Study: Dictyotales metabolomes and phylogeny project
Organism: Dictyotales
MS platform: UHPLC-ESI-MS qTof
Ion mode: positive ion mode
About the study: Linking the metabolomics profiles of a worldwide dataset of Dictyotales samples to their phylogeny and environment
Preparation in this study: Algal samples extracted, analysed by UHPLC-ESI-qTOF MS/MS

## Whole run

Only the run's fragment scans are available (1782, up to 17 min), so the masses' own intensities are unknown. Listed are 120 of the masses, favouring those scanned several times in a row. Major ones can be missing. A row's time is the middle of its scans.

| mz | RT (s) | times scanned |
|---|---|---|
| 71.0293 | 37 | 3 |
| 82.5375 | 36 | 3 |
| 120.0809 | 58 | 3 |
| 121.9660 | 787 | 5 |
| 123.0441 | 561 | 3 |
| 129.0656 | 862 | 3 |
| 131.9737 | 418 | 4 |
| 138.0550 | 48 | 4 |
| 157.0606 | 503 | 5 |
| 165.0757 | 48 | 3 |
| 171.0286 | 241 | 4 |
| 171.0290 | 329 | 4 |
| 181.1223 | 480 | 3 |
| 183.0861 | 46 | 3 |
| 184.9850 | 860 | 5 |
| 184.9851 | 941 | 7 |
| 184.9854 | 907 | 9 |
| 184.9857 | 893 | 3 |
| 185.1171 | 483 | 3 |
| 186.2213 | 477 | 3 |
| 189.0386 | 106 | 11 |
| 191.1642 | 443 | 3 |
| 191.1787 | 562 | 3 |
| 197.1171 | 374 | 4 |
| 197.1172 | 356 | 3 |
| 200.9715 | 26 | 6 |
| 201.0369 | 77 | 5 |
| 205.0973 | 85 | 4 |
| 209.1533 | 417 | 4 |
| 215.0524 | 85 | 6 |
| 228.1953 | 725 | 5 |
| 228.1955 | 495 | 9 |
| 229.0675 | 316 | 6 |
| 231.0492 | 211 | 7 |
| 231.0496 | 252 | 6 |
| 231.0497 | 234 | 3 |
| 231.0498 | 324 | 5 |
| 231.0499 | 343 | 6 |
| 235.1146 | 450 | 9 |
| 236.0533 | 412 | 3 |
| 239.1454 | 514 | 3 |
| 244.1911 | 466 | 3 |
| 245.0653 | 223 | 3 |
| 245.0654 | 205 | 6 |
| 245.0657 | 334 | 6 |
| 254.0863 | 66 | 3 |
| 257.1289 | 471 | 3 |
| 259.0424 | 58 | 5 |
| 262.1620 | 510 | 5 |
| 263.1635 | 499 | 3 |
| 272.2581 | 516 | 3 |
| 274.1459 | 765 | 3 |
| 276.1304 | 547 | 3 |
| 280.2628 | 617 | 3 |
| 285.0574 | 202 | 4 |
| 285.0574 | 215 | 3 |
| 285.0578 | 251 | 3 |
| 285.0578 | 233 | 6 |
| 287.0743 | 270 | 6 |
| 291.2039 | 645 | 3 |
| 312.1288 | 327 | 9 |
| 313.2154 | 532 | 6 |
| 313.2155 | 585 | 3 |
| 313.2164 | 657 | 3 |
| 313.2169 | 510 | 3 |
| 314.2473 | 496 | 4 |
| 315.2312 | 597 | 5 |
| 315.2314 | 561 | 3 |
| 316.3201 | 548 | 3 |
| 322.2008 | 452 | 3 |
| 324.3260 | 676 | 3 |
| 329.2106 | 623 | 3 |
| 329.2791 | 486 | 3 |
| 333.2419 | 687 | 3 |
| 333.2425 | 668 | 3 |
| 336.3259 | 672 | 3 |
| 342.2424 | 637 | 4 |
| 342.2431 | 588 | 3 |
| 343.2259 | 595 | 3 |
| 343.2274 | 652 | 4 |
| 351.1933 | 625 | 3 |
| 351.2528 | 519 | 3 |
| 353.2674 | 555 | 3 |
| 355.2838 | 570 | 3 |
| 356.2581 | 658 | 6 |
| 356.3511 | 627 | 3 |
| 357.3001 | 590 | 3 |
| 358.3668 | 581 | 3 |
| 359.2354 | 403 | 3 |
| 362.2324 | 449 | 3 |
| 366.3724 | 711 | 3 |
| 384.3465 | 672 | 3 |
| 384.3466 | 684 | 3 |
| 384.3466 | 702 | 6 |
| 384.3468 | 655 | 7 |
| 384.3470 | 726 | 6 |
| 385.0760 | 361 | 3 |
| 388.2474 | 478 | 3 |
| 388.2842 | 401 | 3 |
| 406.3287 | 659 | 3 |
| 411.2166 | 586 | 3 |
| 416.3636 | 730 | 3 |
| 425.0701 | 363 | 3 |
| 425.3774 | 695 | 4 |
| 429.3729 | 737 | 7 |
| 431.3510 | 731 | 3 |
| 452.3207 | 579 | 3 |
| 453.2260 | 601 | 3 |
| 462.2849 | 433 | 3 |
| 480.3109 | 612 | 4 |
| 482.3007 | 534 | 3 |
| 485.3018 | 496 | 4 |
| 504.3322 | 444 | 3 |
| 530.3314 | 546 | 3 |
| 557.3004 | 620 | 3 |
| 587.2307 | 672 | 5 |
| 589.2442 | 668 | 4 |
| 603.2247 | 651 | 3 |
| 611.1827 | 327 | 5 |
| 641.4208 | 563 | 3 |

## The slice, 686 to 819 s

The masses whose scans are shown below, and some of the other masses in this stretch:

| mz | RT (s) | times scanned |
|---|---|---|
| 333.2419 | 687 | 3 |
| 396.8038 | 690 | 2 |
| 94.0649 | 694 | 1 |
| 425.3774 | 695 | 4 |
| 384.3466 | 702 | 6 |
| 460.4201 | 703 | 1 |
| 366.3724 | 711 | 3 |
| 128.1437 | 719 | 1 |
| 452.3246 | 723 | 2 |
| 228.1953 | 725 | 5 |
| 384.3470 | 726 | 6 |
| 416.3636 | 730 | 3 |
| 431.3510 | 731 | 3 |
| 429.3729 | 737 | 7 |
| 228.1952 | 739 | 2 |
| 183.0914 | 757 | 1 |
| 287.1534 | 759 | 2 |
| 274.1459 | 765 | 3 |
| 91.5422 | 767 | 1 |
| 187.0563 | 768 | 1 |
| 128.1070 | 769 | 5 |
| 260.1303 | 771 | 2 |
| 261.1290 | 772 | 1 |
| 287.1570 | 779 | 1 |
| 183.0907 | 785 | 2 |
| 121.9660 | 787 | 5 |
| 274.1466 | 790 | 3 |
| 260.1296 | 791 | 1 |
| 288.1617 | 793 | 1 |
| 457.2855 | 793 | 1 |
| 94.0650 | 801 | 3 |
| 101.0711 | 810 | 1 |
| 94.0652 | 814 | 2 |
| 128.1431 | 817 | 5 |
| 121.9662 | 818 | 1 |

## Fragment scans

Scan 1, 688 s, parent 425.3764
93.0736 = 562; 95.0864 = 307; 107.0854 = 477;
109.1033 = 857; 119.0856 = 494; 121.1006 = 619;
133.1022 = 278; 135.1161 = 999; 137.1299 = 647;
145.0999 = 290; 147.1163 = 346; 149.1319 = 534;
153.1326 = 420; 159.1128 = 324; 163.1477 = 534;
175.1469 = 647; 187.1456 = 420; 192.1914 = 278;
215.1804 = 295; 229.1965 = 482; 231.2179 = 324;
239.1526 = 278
Ion formula C30H49O+; adduct and structure open.

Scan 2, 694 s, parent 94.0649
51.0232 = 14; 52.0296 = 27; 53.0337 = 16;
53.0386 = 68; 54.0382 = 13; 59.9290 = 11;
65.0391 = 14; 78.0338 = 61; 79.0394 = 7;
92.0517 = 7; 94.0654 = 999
Ion formula C6H8N+; adduct and structure open.
Fragment ions:
- m/z 51.0232 C4H3+
- m/z 53.0386 C4H5+
- m/z 65.0391 C5H5+
- m/z 78.0338 C5H4N+
- m/z 94.0654 C6H8N+ (precursor)

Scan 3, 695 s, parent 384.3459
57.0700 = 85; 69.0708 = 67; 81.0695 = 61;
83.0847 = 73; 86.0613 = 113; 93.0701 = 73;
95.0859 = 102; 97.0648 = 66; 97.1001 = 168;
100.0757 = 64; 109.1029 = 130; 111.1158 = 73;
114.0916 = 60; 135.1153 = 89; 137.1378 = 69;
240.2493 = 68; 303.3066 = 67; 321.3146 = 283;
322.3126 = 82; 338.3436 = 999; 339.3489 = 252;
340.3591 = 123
C23H46NO3+; most likely C23H45NO3 as [M+H]+. No structure assigned.
Fragment ions:
- m/z 57.0700 C4H9+
- m/z 69.0708 C5H9+
- m/z 81.0695 C6H9+
- m/z 83.0847 C6H11+
- m/z 93.0701 C7H9+
- m/z 95.0859 C7H11+
- m/z 97.0648 C6H9O+
- m/z 100.0757 C5H10NO+
- m/z 114.0916 C6H12NO+
- m/z 321.3146 C22H41O+
- m/z 338.3436 C22H44NO+
- m/z 340.3591 C22H46NO+

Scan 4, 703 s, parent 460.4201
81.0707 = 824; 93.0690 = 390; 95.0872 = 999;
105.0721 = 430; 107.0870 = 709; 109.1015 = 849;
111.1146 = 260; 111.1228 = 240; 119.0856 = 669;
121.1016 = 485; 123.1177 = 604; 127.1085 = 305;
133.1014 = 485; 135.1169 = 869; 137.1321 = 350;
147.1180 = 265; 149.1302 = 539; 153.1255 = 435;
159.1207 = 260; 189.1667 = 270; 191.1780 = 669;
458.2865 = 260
Small ions: 137.1321 C10H17+, 135.1169 C10H15+, 133.1014 C10H13+, 123.1177 C9H15+, 121.1016 C9H13+, 119.0856 C9H11+, 109.1015 C8H13+, 93.0690 C7H9+, 81.0707 C6H9+.

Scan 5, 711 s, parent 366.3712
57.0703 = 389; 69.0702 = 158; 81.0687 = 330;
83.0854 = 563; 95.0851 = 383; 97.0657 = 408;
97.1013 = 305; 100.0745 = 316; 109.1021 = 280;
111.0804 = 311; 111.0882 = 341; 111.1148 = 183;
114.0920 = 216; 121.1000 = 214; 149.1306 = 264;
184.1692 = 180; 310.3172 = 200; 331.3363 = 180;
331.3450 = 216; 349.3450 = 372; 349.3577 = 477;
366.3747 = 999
A weak lead: FA 24:1 amide, C24H47NO, [M+H]+.

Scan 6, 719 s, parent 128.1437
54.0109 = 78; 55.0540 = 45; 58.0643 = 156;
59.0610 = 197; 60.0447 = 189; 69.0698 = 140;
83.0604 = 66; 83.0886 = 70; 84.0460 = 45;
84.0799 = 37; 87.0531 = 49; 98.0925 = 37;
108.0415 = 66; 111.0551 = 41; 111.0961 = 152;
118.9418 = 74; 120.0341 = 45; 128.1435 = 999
Ion formula C8H18N+; adduct and structure open. This scan alone may not settle the call.

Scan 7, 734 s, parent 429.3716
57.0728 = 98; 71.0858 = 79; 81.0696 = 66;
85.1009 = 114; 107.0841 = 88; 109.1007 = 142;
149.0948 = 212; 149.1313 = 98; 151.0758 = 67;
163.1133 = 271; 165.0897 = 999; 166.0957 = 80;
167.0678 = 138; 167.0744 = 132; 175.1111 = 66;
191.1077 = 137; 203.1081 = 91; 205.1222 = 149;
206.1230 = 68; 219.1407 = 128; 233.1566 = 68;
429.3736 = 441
Ion formula C29H49O2+; adduct and structure open.

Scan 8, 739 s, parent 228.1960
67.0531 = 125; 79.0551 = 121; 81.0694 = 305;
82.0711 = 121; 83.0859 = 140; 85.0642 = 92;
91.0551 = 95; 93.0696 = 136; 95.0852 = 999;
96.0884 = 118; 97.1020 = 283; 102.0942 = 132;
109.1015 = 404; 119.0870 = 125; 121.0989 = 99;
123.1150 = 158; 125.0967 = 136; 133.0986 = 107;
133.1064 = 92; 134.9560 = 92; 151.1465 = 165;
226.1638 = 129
Ion formula C13H26NO2+; adduct and structure open.
Fragment ions:
- m/z 79.0551 C6H7+
- m/z 81.0694 C6H9+
- m/z 83.0859 C6H11+
- m/z 85.0642 C5H9O+
- m/z 91.0551 C7H7+
- m/z 93.0696 C7H9+
- m/z 95.0852 C7H11+
- m/z 97.1020 C7H13+
- m/z 109.1015 C8H13+
- m/z 125.0967 C8H13O+

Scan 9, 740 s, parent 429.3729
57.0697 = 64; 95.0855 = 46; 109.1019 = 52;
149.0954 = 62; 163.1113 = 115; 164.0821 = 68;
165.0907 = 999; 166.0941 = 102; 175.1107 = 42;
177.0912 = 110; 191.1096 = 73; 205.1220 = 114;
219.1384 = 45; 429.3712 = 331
Ion formula C29H49O2+; adduct and structure open.
Fragment ions:
- m/z 57.0697 C4H9+
- m/z 95.0855 C7H11+
- m/z 109.1019 C8H13+
- m/z 149.0954 C10H13O+
- m/z 163.1113 C11H15O+
- m/z 165.0907 C10H13O2+
- m/z 175.1107 C12H15O+
- m/z 177.0912 C11H13O2+
- m/z 205.1220 C13H17O2+
- m/z 219.1384 C14H19O2+
- m/z 429.3712 C29H49O2+ (precursor)
Ranked candidates:
- Cc1c(C)c2c(c(C)c1O)C=CC(C)(CCCC(C)CCCC(C)CCCC(C)C)O2 as [M+H]+, p=0.12
- Tocopherylquinone, CC1=C(C)C(=O)C(CCC(C)(O)CCCC(C)CCCC(C)CCCC(C)C)=C(C)C1=O as [M+H-H2O]+, p=0.09
- Cc1c(C)c2c(c(C)c1O)CCC(C)(CCCC(C)CCCC(C)CCCC(C)(C)O)O2 as [M+H-H2O]+, p=0.04
- 13-hydroxy-alpha-tocopherol, Cc1c(C)c2c(c(C)c1O)CCC(C)(CCCC(C)CCCC(C)CCCC(C)CO)O2 as [M+H-H2O]+, p=0.03
- other, p=0.72

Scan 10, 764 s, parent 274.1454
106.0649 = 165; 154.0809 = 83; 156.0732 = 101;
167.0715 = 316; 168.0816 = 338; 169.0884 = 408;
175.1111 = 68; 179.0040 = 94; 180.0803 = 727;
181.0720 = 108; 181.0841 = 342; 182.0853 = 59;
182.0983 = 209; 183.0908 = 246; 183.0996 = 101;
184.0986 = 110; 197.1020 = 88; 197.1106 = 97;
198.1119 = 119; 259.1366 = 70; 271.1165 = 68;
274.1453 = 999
Small ions: 168.0816 C12H10N+, 106.0649 C7H8N+.

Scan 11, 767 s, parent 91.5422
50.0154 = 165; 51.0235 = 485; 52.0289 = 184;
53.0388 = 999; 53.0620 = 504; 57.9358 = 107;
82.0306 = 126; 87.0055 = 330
Unknown.

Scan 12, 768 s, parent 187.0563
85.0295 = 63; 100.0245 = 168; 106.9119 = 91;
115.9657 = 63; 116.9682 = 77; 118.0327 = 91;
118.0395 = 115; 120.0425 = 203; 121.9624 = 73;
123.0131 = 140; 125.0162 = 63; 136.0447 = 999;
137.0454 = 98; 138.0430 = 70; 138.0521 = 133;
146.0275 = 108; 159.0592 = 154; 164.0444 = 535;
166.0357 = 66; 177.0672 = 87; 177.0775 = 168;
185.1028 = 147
Unknown.

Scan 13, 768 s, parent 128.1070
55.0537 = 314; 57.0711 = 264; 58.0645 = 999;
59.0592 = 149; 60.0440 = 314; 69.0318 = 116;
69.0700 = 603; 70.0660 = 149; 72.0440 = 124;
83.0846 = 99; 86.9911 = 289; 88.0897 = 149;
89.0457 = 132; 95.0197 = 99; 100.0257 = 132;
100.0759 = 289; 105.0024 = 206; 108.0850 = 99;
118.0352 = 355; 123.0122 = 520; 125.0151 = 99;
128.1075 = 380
Ion formula C7H14NO+; adduct and structure open.
Fragment ions:
- m/z 55.0537 C4H7+
- m/z 58.0645 C3H8N+
- m/z 60.0440 C2H6NO+
- m/z 69.0700 C5H9+
- m/z 70.0660 C4H8N+
- m/z 72.0440 C3H6NO+
- m/z 83.0846 C6H11+
- m/z 100.0759 C5H10NO+
- m/z 128.1075 C7H14NO+ (precursor)

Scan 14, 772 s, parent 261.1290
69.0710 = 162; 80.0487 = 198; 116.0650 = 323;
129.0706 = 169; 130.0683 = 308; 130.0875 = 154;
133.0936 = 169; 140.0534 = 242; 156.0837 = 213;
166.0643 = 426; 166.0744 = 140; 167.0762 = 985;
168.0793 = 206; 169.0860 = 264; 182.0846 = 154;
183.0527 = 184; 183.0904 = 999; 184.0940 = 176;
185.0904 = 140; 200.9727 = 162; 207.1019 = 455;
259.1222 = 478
Small ions: 129.0706 C10H9+.

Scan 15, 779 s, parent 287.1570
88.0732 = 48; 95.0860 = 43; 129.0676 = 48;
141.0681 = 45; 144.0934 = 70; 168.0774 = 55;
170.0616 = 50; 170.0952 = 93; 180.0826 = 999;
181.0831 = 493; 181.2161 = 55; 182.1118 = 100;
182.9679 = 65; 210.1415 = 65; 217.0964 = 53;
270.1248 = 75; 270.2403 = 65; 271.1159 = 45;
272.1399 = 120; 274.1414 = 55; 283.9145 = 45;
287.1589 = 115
Ion formula probably C17H23N2S+. This scan alone may not settle the call.

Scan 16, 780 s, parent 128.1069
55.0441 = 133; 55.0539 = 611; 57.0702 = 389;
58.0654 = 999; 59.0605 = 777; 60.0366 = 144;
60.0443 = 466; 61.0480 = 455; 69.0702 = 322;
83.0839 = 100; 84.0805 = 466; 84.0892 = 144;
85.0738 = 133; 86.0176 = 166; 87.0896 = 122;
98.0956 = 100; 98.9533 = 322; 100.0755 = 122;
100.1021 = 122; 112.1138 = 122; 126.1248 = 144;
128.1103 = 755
Ion formula C7H14NO+; adduct and structure open.
Fragment ions:
- m/z 55.0539 C4H7+
- m/z 57.0702 C4H9+
- m/z 58.0654 C3H8N+
- m/z 60.0443 C2H6NO+
- m/z 69.0702 C5H9+
- m/z 84.0805 C5H10N+
- m/z 98.0956 C6H12N+
- m/z 100.0755 C5H10NO+

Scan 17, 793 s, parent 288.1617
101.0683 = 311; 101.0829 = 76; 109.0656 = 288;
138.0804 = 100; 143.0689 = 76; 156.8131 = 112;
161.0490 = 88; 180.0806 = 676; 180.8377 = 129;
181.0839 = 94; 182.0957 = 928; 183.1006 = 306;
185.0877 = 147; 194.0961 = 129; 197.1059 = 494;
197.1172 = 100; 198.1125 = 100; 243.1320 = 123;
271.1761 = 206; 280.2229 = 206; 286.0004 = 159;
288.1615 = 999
Small ions: 109.0656 C7H9O+.

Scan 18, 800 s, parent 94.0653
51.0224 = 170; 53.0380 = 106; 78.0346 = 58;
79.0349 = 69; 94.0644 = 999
Ion formula C6H8N+; adduct and structure open.
Fragment ions:
- m/z 51.0224 C4H3+
- m/z 53.0380 C4H5+
- m/z 78.0346 C5H4N+
- m/z 94.0644 C6H8N+ (precursor)

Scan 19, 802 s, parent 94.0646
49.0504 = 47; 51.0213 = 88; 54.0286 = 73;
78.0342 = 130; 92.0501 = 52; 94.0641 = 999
C6H8N+; most likely C6H7N as [M+H]+. No structure assigned.

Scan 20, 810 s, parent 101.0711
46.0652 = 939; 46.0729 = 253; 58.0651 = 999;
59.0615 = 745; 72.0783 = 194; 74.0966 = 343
C4H9N2O+; most likely C4H8N2O as [M+H]+. No structure assigned.
Fragment ions:
- m/z 46.0652 C2H8N+
- m/z 58.0651 C3H8N+

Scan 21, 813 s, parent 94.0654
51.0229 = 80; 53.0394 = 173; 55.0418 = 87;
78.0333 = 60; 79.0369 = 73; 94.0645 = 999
Ion formula C6H8N+; adduct and structure open.
Fragment ions:
- m/z 51.0229 C4H3+
- m/z 53.0394 C4H5+
- m/z 78.0333 C5H4N+
- m/z 94.0645 C6H8N+ (precursor)

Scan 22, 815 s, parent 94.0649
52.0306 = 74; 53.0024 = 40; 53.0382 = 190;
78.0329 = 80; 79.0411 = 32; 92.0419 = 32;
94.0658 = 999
Ion formula C6H8N+; adduct and structure open. Class: Pyridines and derivatives.
Fragment ions:
- m/z 53.0382 C4H5+
- m/z 78.0329 C5H4N+
- m/z 79.0411 C5H5N+•
- m/z 94.0658 C6H8N+ (precursor)

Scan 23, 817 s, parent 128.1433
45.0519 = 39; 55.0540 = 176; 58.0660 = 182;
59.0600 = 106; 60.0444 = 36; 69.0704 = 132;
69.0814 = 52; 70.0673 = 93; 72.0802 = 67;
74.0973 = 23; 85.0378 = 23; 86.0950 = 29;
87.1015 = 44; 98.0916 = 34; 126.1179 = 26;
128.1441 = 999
C8H18N+; most likely C8H17N as [M+H]+. No structure assigned.
Fragment ions:
- m/z 55.0540 C4H7+
- m/z 58.0660 C3H8N+
- m/z 69.0704 C5H9+
- m/z 72.0802 C4H10N+
- m/z 74.0973 C4H12N+
- m/z 128.1441 C8H18N+ (precursor)

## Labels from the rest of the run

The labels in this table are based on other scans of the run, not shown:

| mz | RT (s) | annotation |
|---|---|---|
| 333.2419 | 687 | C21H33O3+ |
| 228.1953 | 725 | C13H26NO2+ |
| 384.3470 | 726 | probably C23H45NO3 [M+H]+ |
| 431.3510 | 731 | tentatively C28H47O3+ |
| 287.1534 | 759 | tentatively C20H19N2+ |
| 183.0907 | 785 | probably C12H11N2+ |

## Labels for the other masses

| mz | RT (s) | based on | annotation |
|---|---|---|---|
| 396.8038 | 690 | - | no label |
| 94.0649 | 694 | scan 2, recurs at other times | C6H8N+ (perhaps background, or a peak's tail) |
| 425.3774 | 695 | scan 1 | probably C30H49O+ |
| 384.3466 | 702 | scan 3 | probably C23H45NO3 [M+H]+ |
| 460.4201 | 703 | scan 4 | no label |
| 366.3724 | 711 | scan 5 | tentatively FA 24:1 amide, C24H47NO [M+H]+ |
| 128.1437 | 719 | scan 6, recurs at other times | probably C8H18N+ (perhaps background, or a peak's tail) |
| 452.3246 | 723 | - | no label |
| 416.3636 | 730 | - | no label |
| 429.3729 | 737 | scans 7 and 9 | probably C29H49O2+ |
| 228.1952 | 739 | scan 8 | C13H26NO2+ |
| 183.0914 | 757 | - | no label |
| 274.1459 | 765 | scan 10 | no label |
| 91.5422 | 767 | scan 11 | no label |
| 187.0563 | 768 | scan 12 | no label |
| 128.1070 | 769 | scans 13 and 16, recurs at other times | C7H14NO+ (perhaps background, or a peak's tail) |
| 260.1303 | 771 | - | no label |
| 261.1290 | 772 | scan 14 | no label |
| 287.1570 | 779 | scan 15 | tentatively C17H23N2S+ |
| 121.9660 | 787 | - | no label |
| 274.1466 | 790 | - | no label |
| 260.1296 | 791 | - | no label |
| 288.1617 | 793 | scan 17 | no label |
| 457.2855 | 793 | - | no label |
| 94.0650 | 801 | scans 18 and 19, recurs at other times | probably C6H7N [M+H]+ (perhaps background, or a peak's tail) |
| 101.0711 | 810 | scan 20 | probably C4H8N2O [M+H]+ |
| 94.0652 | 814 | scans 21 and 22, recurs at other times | C6H8N+ (perhaps background, or a peak's tail) |
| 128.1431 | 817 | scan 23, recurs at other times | probably C8H17N [M+H]+ (perhaps background, or a peak's tail) |
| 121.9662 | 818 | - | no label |